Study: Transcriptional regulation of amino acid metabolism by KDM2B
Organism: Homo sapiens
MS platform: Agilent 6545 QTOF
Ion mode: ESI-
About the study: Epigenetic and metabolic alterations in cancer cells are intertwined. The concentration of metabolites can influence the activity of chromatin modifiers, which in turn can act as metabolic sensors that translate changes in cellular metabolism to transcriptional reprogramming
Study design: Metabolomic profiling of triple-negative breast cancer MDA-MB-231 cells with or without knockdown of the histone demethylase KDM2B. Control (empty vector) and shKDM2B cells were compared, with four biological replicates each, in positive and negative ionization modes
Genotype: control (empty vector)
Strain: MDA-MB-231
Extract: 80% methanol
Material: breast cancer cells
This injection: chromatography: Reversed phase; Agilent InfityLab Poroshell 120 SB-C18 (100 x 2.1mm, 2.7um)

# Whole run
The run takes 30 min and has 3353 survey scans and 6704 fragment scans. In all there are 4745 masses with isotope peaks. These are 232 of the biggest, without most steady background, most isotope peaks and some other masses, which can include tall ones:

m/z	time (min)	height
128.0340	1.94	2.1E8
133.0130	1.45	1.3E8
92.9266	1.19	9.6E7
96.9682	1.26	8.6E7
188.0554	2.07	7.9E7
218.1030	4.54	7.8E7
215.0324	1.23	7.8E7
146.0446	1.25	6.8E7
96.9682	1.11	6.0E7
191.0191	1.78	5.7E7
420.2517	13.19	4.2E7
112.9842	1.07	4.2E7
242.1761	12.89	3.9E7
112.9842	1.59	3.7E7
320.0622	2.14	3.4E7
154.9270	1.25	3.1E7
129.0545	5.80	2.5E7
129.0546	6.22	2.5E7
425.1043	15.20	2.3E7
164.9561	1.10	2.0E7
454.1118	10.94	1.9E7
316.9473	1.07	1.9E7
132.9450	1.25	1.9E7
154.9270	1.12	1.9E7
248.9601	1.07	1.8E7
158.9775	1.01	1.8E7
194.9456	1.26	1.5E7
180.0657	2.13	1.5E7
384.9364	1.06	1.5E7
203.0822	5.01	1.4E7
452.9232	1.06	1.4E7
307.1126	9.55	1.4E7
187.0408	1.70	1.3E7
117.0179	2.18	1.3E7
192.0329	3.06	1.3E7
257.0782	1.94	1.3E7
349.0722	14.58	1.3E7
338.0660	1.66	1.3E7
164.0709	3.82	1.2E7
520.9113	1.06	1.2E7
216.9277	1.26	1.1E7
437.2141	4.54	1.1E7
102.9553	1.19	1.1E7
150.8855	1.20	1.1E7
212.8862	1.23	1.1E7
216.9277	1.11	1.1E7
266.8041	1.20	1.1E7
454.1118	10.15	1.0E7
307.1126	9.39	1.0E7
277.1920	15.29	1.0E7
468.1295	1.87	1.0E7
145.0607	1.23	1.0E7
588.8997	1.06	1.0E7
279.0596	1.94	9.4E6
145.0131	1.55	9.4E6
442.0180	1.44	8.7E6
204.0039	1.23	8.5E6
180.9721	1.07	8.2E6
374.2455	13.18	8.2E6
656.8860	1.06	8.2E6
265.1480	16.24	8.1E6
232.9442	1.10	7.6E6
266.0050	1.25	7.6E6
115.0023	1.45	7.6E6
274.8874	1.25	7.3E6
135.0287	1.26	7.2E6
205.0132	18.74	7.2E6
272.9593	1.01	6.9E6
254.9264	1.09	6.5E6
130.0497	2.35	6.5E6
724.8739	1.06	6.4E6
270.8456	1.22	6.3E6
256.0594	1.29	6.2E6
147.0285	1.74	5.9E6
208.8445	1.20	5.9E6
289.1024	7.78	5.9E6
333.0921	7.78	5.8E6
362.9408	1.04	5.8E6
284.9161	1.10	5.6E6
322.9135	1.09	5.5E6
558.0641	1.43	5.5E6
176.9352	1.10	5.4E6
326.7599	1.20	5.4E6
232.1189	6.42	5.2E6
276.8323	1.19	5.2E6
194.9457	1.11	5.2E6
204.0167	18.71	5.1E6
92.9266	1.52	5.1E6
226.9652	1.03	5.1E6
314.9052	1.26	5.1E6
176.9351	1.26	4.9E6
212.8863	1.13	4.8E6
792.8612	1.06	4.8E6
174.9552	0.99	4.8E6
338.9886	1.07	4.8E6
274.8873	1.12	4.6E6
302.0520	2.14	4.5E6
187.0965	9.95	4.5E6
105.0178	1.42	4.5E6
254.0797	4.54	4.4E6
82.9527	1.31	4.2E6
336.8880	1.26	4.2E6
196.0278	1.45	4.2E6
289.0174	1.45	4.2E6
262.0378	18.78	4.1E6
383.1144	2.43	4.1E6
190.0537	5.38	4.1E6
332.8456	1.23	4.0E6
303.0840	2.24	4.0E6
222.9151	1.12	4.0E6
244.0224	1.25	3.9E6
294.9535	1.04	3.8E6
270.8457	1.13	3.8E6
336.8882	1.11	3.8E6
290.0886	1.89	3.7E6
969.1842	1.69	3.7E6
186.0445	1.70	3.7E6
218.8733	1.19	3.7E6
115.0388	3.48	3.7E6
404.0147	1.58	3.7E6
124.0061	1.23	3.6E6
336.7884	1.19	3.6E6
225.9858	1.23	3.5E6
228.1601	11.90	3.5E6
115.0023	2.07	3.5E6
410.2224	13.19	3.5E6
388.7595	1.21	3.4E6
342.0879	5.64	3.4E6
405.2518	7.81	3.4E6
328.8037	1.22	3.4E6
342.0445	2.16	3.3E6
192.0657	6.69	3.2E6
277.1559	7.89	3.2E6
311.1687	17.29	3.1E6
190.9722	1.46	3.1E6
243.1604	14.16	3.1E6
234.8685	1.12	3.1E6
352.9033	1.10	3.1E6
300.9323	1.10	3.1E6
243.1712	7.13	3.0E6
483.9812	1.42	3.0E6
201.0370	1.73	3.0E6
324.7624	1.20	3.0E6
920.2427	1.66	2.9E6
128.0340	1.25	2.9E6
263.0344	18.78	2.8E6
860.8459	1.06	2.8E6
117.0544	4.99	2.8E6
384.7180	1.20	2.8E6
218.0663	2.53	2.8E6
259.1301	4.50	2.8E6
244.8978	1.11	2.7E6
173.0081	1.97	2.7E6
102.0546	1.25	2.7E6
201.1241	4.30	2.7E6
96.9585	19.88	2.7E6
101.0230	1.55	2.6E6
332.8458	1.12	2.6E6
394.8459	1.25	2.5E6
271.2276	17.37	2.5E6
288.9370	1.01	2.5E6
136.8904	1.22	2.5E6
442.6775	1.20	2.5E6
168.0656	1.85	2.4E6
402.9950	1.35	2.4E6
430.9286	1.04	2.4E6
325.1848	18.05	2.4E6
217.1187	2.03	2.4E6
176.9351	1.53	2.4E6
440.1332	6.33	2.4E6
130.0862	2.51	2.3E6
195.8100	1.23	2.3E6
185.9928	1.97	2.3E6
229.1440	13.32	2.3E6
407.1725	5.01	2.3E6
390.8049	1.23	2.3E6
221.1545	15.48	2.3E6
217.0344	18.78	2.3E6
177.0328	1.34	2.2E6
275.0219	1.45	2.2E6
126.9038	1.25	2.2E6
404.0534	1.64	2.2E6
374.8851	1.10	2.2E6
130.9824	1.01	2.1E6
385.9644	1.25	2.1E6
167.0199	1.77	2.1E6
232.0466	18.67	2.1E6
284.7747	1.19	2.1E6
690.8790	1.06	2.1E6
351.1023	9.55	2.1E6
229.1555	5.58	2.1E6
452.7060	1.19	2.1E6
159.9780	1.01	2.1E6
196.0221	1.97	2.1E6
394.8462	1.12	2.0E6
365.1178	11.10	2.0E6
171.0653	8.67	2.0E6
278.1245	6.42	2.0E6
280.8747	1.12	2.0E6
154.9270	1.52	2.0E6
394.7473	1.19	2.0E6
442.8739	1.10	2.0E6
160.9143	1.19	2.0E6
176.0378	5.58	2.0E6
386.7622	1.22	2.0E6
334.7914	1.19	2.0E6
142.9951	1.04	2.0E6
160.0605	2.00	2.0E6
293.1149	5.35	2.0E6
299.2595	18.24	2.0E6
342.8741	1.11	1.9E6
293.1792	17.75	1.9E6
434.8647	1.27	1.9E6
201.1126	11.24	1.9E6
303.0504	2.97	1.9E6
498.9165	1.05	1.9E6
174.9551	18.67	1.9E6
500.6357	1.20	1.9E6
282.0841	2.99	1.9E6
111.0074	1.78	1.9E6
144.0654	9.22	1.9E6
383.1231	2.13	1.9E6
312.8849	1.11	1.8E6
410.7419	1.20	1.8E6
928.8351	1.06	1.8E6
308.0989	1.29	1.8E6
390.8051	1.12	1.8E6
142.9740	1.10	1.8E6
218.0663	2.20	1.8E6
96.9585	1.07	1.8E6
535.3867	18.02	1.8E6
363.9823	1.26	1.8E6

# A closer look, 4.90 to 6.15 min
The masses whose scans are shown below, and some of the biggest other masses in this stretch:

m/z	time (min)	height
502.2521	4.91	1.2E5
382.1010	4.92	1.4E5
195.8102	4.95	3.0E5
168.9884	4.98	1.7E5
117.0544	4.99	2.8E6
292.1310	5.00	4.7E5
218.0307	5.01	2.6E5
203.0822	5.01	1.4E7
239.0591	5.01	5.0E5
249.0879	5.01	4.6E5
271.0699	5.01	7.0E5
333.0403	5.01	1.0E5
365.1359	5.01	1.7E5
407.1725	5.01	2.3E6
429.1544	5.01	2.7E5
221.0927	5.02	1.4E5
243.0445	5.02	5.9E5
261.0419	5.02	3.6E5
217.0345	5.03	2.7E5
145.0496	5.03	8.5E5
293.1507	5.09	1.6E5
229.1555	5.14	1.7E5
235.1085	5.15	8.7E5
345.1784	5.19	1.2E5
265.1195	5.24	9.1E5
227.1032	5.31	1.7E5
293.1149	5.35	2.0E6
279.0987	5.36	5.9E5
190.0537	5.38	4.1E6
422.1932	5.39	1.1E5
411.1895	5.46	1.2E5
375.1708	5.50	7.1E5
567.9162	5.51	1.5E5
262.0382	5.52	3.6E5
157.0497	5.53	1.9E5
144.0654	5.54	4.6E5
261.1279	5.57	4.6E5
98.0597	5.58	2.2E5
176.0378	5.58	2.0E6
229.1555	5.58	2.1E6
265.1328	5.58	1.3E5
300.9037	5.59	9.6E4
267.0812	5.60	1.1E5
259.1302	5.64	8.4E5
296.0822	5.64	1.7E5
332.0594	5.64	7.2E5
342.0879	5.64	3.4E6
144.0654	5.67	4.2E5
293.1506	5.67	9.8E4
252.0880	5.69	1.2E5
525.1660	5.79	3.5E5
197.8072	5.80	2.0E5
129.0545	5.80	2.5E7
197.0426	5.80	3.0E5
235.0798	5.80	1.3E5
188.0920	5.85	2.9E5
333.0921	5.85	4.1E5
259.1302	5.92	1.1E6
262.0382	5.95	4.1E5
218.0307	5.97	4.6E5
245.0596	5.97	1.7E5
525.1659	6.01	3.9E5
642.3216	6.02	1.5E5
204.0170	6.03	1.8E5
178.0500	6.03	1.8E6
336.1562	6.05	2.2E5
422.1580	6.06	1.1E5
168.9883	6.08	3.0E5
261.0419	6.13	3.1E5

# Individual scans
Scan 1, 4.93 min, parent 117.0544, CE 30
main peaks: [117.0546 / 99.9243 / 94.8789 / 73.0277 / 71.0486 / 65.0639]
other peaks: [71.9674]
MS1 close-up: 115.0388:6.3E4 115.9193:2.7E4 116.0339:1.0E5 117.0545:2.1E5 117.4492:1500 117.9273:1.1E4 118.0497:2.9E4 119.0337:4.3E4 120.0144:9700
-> Losses from the precursor: CH2O2 to 71.0486. The ion is C5H9O3-.

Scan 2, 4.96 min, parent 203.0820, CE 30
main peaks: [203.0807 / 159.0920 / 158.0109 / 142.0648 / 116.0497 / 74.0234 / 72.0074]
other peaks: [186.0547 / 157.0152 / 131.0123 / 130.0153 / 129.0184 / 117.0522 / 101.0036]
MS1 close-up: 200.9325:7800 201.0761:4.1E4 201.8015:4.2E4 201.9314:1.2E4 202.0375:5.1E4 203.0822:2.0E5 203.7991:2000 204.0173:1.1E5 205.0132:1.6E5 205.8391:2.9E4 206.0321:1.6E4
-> Losses from the precursor: CO2 to 159.0920. Likely Tryptophan, NC(Cc1c[nH]c2ccccc12)C(=O)O (C11H12N2O2, [M-H]-). Estimated probability 0.89. Class: Indoles and derivatives.
Ranked candidates for C11H12N2O2 [M-H]-:
0.89 Tryptophan, NC(Cc1c[nH]c2ccccc12)C(=O)O
0.11 other

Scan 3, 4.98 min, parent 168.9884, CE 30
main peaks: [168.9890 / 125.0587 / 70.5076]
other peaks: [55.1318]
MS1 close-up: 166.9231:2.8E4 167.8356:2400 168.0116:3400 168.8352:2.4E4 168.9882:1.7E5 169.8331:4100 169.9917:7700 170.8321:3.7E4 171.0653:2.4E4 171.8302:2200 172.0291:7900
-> Likely inorganic or metal-containing ion. This scan alone may not settle the call. Estimated probability 0.78.

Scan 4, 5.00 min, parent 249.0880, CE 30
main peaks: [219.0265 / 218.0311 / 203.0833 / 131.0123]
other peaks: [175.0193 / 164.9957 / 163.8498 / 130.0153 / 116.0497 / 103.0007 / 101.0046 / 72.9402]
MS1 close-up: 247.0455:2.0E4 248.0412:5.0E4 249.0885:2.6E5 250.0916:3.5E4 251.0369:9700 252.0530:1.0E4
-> Appears at about the same time as scan 2, and the two masses fit one molecule, C11H12N2O2, as [M-H]- there and [M+HCOO]- here. The ion is then C12H13N2O4-.

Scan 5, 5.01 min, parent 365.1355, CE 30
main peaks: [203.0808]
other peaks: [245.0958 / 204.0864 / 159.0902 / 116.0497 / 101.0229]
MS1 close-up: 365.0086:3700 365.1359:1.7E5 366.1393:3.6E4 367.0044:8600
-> C17H21N2O7-; most likely C17H22N2O7 as [M-H]-. No structure assigned. Estimated probability 0.96. Class: Carboxylic acids and derivatives.
Ranked candidates for C17H22N2O7 [M-H]-:
0.07 1-beta-D-Glucopyranosyl-L-tryptophan, NC(Cc1cn(C2OC(CO)C(O)C(O)C2O)c2ccccc12)C(=O)O
0.05 N-(1-Deoxy-1-fructosyl)tryptophan, O=C(O)C(Cc1c[nH]c2ccccc12)NCC1(O)OC(CO)C(O)C1O
0.05 NC(Cc1c[nH]c2ccccc12)C(=O)OCC1OC(O)C(O)C(O)C1O
0.03 NC(Cc1c[nH]c2ccccc12)C(=O)OCC1OC(O)(CO)C(O)C1O
0.03 NC(Cc1c[nH]c2ccccc12)C(=O)OC1C(O)OC(CO)C(O)C1O
0.77 other

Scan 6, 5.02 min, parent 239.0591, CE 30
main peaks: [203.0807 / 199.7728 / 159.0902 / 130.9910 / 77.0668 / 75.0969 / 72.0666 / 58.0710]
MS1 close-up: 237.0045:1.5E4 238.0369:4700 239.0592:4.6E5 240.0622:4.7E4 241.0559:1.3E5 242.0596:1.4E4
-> Appears at about the same time as scan 2, and the two masses fit one molecule, C11H12N2O2, as [M-H]- there and [M+Cl]- here. That would make the ion C11H12ClN2O2-.

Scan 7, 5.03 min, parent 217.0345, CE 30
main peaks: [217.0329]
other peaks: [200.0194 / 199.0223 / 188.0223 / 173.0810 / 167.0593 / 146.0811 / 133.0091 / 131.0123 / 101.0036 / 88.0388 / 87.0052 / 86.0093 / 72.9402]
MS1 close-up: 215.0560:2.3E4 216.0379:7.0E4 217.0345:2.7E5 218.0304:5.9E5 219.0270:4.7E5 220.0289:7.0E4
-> Losses from the precursor: H2O to 199.0223.

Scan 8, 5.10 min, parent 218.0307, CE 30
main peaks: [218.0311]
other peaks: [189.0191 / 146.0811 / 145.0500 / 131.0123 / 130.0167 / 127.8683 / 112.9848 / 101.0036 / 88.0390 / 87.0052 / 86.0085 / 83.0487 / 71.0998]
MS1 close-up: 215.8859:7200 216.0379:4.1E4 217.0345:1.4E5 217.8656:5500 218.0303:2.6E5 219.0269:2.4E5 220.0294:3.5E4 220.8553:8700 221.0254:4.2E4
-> No annotation.

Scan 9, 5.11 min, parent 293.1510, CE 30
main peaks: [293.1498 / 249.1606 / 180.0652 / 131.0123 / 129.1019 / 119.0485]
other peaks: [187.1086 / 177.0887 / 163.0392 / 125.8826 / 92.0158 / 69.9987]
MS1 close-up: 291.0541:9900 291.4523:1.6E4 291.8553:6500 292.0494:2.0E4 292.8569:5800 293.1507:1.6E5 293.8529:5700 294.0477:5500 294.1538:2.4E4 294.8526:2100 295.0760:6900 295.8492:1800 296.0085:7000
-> C15H21N2O4-; most likely C15H22N2O4 as [M-H]-. No structure assigned. Estimated probability 0.99. Class: Carboxylic acids and derivatives.

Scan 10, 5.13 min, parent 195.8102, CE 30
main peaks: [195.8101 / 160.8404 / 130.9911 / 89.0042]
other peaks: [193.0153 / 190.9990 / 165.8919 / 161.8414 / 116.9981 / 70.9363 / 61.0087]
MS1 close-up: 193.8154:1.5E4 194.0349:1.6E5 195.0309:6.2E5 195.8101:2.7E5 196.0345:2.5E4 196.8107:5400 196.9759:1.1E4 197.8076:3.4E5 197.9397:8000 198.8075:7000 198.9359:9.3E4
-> Likely inorganic or metal-containing ion. Estimated probability 0.80. The spectrum may be mixed.

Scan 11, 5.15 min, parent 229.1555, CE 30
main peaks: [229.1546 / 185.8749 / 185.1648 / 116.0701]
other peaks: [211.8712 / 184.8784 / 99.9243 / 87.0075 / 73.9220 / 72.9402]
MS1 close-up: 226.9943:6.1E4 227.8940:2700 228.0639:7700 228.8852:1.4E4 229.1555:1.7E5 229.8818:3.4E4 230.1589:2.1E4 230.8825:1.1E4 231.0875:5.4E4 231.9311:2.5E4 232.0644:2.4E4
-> Losses from the precursor: CO2 to 185.1648. C11H21N2O3-; most likely C11H22N2O3 as [M-H]-. No structure assigned. Estimated probability 0.72. Class: Carboxylic acids and derivatives.
Ranked candidates for C11H22N2O3 [M-H]-:
0.08 Leucylvaline, CC(C)CC(N)C(=O)NC(C(=O)O)C(C)C
0.05 H-Ile-Val-OH, CCC(C)C(N)C(=O)NC(C(=O)O)C(C)C
0.87 other

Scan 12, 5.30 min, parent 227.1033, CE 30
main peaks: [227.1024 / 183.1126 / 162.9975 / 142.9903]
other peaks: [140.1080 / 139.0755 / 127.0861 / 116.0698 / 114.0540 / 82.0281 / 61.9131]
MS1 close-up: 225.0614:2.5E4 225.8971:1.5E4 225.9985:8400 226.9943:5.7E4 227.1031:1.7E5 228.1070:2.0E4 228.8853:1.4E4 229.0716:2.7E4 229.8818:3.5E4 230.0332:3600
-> Losses from the precursor: CO2 to 183.1126. [M-H]- of C10H16N2O4; probably Pyroglutamylvaline, CC(C)C(NC(=O)C1CCC(=O)N1)C(=O)O or a near isomer. Estimated probability 0.84. Class: Carboxylic acids and derivatives.

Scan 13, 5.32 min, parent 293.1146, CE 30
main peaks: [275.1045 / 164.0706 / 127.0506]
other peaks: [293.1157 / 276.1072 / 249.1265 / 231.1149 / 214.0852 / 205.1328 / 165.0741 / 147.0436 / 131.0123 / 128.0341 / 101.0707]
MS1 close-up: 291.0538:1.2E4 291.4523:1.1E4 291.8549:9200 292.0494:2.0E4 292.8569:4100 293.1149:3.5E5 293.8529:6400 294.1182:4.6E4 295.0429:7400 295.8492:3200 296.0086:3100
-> Losses from the precursor: C5H7NO3 to 164.0706. [M-H]- of C14H18N2O5; probably 4-amino-4-[(1-carboxy-2-phenylethyl)carbamoyl]butanoic acid, NC(CCC(=O)O)C(=O)NC(Cc1ccccc1)C(=O)O or a near isomer. Estimated probability 0.72. Class: Carboxylic acids and derivatives.

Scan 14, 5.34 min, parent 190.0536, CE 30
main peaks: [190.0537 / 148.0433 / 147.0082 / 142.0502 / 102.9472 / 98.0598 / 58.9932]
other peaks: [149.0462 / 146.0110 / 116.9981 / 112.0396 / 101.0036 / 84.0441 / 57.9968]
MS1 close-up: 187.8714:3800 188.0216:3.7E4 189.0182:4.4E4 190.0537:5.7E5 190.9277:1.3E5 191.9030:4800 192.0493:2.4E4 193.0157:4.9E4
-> Losses from the precursor: CH4S to 142.0502. Tentatively N-acetyl-dl-methionine, CSCCC(NC(C)=O)C(=O)O (C7H13NO3S, [M-H]-). Estimated probability 0.50. Class: Carboxylic acids and derivatives.
Ranked candidates for C7H13NO3S [M-H]-:
0.50 N-acetyl-dl-methionine, CSCCC(NC(C)=O)C(=O)O
0.50 other

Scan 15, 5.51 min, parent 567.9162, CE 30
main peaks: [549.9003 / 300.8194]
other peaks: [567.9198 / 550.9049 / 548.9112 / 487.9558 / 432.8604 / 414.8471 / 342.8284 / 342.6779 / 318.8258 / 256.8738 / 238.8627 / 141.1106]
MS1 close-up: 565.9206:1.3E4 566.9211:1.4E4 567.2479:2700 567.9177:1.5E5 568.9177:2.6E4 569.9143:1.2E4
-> Likely inorganic or metal-containing ion. Estimated probability 0.80.

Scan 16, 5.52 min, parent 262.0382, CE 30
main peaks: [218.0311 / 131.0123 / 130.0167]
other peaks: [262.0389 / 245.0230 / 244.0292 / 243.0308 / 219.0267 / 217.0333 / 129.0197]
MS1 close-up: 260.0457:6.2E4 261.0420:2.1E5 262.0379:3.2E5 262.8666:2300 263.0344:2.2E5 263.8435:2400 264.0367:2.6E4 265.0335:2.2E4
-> Likely metal adduct ion. Estimated probability 0.60.

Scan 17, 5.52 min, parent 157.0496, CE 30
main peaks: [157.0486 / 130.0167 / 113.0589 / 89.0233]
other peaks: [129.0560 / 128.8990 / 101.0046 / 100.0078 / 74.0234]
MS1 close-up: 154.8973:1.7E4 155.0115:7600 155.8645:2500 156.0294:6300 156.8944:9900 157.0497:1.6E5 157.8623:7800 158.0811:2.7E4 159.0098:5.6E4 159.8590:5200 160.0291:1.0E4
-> Losses from the precursor: CO2 to 113.0589.

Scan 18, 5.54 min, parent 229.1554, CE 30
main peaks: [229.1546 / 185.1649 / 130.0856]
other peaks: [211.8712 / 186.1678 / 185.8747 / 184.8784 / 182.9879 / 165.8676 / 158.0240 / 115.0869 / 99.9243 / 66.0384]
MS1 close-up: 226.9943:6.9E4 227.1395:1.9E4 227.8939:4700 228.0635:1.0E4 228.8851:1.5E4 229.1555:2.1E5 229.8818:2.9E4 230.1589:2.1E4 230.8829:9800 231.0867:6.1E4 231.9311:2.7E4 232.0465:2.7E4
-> C11H21N2O3-; most likely C11H22N2O3 as [M-H]-. No structure assigned. Estimated probability 0.99. Class: Carboxylic acids and derivatives.
Ranked candidates for C11H22N2O3 [M-H]-:
0.19 Valylleucine, CC(C)CC(NC(=O)C(N)C(C)C)C(=O)O
0.10 ValylIsoleucine, CCC(C)C(NC(=O)C(N)C(C)C)C(=O)O
0.71 other

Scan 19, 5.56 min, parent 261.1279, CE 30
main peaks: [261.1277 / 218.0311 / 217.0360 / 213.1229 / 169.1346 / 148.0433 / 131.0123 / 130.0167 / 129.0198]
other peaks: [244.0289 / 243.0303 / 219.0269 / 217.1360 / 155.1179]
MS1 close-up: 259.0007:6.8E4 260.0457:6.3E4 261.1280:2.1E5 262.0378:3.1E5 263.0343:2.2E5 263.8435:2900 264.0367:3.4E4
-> Losses from the precursor: CH4S to 213.1229. Candidate ion formulas, none certain: C11H21N2O3S-, score 0.38.

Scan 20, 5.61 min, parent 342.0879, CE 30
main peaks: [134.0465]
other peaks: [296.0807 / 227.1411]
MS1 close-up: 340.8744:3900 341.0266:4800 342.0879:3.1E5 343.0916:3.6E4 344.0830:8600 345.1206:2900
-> Likely 5'-methylthioadenosine, CSCC1OC(n2cnc3c(N)ncnc32)C(O)C1O (C11H15N5O3S, [M+HCOO]-). Estimated probability 0.82.
Ranked candidates for C11H15N5O3S [M+HCOO]-:
0.82 5'-methylthioadenosine, CSCC1OC(n2cnc3c(N)ncnc32)C(O)C1O
0.18 other

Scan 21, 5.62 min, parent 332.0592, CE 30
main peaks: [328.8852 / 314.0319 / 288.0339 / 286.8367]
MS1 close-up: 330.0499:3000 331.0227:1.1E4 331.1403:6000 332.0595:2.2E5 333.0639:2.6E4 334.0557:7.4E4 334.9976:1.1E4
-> Comes out with scan 20, and the two masses fit one molecule, C11H15N5O3S, as [M+HCOO]- there and [M+Cl]- here. So this ion is probably C11H15ClN5O3S-.

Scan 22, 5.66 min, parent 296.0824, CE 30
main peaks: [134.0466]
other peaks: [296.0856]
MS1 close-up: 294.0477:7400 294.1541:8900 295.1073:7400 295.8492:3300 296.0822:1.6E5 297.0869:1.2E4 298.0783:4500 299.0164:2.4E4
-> Comes out with scan 20, and the two masses fit one molecule, C11H15N5O3S, as [M+HCOO]- there and [M-H]- here. [M-H]- of C11H15N5O3S; probably 5'-methylthioadenosine, CSCC1OC(n2cnc3c(N)ncnc32)C(O)C1O or a near isomer. Estimated probability 0.75.
Ranked candidates for C11H15N5O3S [M-H]-:
0.21 5'-methylthioadenosine, CSCC1OC(n2cnc3c(N)ncnc32)C(O)C1O
0.79 other

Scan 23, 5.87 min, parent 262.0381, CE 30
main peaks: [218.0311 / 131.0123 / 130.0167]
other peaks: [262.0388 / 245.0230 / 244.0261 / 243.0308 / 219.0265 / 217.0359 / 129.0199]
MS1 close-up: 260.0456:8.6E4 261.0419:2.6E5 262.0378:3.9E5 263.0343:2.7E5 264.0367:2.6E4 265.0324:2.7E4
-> Likely metal adduct ion. Estimated probability 0.60.

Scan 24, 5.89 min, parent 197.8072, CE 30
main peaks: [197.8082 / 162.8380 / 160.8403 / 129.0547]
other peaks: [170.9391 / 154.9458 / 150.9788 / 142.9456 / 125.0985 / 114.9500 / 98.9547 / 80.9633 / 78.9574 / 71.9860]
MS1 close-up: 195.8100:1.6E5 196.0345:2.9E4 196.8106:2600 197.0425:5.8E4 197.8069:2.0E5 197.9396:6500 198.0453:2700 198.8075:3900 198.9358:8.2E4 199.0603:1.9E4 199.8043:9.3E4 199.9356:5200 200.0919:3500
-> Likely inorganic or metal-containing ion. Estimated probability 0.80.

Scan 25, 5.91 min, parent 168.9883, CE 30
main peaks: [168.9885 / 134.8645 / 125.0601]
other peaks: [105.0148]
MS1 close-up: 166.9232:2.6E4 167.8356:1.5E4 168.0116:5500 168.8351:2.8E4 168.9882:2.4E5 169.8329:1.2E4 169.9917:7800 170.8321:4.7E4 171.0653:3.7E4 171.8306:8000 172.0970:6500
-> Likely inorganic or metal-containing ion. This scan alone may not settle the call. Estimated probability 0.78.

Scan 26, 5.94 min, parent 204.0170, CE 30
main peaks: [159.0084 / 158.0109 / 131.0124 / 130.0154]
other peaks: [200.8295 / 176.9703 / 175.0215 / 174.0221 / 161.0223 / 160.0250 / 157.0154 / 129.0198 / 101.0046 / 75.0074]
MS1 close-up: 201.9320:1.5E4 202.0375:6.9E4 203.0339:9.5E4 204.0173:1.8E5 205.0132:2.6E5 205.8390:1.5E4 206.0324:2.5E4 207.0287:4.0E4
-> Losses from the precursor: CH2O2 to 158.0109, C2H2O3 to 130.0154.

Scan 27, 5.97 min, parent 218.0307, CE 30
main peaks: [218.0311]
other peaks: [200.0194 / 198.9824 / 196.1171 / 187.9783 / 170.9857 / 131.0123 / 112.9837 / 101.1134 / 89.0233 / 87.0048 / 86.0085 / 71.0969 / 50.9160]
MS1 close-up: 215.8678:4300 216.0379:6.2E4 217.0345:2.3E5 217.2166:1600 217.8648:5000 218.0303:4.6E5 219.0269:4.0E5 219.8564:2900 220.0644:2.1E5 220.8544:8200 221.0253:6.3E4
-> Probably not a sample metabolite as such: magnesium adduct ion, MgC9H8NO4-. Estimated probability 0.51.

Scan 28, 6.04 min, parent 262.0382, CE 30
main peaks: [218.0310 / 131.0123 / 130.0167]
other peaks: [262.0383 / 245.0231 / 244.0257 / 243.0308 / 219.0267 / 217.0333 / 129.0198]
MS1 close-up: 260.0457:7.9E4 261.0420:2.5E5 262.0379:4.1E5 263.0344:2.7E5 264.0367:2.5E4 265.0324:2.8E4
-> Likely metal adduct ion. Estimated probability 0.60.

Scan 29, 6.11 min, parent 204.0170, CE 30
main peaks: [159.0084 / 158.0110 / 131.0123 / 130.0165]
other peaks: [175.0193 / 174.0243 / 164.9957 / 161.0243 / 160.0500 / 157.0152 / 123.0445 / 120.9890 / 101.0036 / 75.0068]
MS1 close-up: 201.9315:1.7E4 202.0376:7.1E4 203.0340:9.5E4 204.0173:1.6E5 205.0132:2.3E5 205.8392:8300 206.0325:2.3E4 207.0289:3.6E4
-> Losses from the precursor: CH2O2 to 158.0110, C2H2O3 to 130.0165.

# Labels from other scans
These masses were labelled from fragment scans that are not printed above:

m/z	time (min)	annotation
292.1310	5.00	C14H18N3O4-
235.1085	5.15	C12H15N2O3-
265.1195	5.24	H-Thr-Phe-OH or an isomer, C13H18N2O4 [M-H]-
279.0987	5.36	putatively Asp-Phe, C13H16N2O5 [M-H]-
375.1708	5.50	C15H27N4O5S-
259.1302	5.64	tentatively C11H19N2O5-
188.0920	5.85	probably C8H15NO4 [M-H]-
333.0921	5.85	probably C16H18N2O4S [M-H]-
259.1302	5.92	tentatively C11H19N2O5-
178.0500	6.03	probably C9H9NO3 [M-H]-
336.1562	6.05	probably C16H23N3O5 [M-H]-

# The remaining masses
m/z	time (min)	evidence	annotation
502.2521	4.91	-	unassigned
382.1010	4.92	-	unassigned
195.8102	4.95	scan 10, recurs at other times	probably an inorganic or metal-containing ion (perhaps background, or a peak's tail)
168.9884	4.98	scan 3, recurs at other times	probably an inorganic or metal-containing ion (perhaps background, or a peak's tail)
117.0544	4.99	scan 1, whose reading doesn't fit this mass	unassigned
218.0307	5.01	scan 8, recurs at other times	unassigned (perhaps background, or a peak's tail)
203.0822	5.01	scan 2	likely Tryptophan, C11H12N2O2 [M-H]-
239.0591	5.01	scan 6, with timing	probably [M+Cl]- of the molecule that gives 203.0822 (likely Tryptophan)
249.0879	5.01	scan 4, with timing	probably [M+HCOO]- of the molecule that gives 203.0822 (likely Tryptophan)
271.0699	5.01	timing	probably [M-H+HCOONa]- of the molecule that gives 203.0822 (likely Tryptophan)
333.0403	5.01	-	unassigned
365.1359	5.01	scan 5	probably C17H22N2O7 [M-H]-
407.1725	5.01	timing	probably [2M-H]- of the molecule that gives 203.0822 (likely Tryptophan)
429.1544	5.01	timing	probably [2M+Na-2H]- of the molecule that gives 203.0822 (likely Tryptophan)
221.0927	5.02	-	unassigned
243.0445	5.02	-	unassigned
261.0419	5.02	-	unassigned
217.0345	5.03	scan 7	unassigned
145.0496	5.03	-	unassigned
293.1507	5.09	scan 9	probably C15H22N2O4 [M-H]-
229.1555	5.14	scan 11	probably C11H22N2O3 [M-H]-
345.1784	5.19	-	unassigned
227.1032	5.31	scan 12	likely Pyroglutamylvaline or an isomer, C10H16N2O4 [M-H]-
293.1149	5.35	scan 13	likely 4-amino-4-[(1-carboxy-2-phenylethyl)carbamoyl]butanoic acid or an isomer, C14H18N2O5 [M-H]-
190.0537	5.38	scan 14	tentatively N-acetyl-dl-methionine, C7H13NO3S [M-H]-
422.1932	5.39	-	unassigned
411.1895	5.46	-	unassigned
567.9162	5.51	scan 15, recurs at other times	probably an inorganic or metal-containing ion (perhaps background, or a peak's tail)
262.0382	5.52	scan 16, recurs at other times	probably a metal adduct ion (perhaps background, or a peak's tail)
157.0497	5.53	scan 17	unassigned
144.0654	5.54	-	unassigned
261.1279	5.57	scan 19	unassigned
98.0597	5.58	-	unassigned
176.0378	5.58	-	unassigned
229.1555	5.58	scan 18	probably C11H22N2O3 [M-H]-
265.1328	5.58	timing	probably [M+Cl]- of the molecule that gives 229.1555 (C11H22N2O3)
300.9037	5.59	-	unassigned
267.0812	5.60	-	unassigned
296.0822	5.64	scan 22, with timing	probably [M-H]- of the molecule that gives 342.0879 (likely 5'-methylthioadenosine)
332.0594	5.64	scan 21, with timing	probably [M+Cl]- of the molecule that gives 342.0879 (likely 5'-methylthioadenosine)
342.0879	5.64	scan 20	likely 5'-methylthioadenosine, C11H15N5O3S [M+HCOO]-
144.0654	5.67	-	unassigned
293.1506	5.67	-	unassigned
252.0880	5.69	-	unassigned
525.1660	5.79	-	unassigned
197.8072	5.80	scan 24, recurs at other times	probably an inorganic or metal-containing ion (perhaps background, or a peak's tail)
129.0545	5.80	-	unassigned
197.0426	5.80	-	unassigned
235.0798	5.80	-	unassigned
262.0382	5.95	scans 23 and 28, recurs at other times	probably a metal adduct ion (perhaps background, or a peak's tail)
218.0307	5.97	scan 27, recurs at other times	probably a magnesium adduct ion (perhaps background, or a peak's tail)
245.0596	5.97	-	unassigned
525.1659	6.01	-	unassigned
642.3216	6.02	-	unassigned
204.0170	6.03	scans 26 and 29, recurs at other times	unassigned (perhaps background, or a peak's tail)
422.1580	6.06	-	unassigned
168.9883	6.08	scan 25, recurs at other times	probably an inorganic or metal-containing ion (perhaps background, or a peak's tail)
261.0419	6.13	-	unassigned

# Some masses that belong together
- At 5.01 min, 6 masses probably come from one molecule, likely Tryptophan (C11H12N2O2): 203.0822 [M-H]-, 249.0879 [M+HCOO]-, 239.0591 [M+Cl]-, 271.0699 [M-H+HCOONa]-, 407.1725 [2M-H]- and 429.1544 [2M+Na-2H]-.
- At 5.58 min, 2 masses probably come from one molecule, C11H22N2O3: 229.1555 [M-H]- and 265.1328 [M+Cl]-.
- At 5.64 min, 3 masses probably come from one molecule, likely 5'-methylthioadenosine (C11H15N5O3S): 342.0879 [M+HCOO]-, 296.0822 [M-H]- and 332.0594 [M+Cl]-.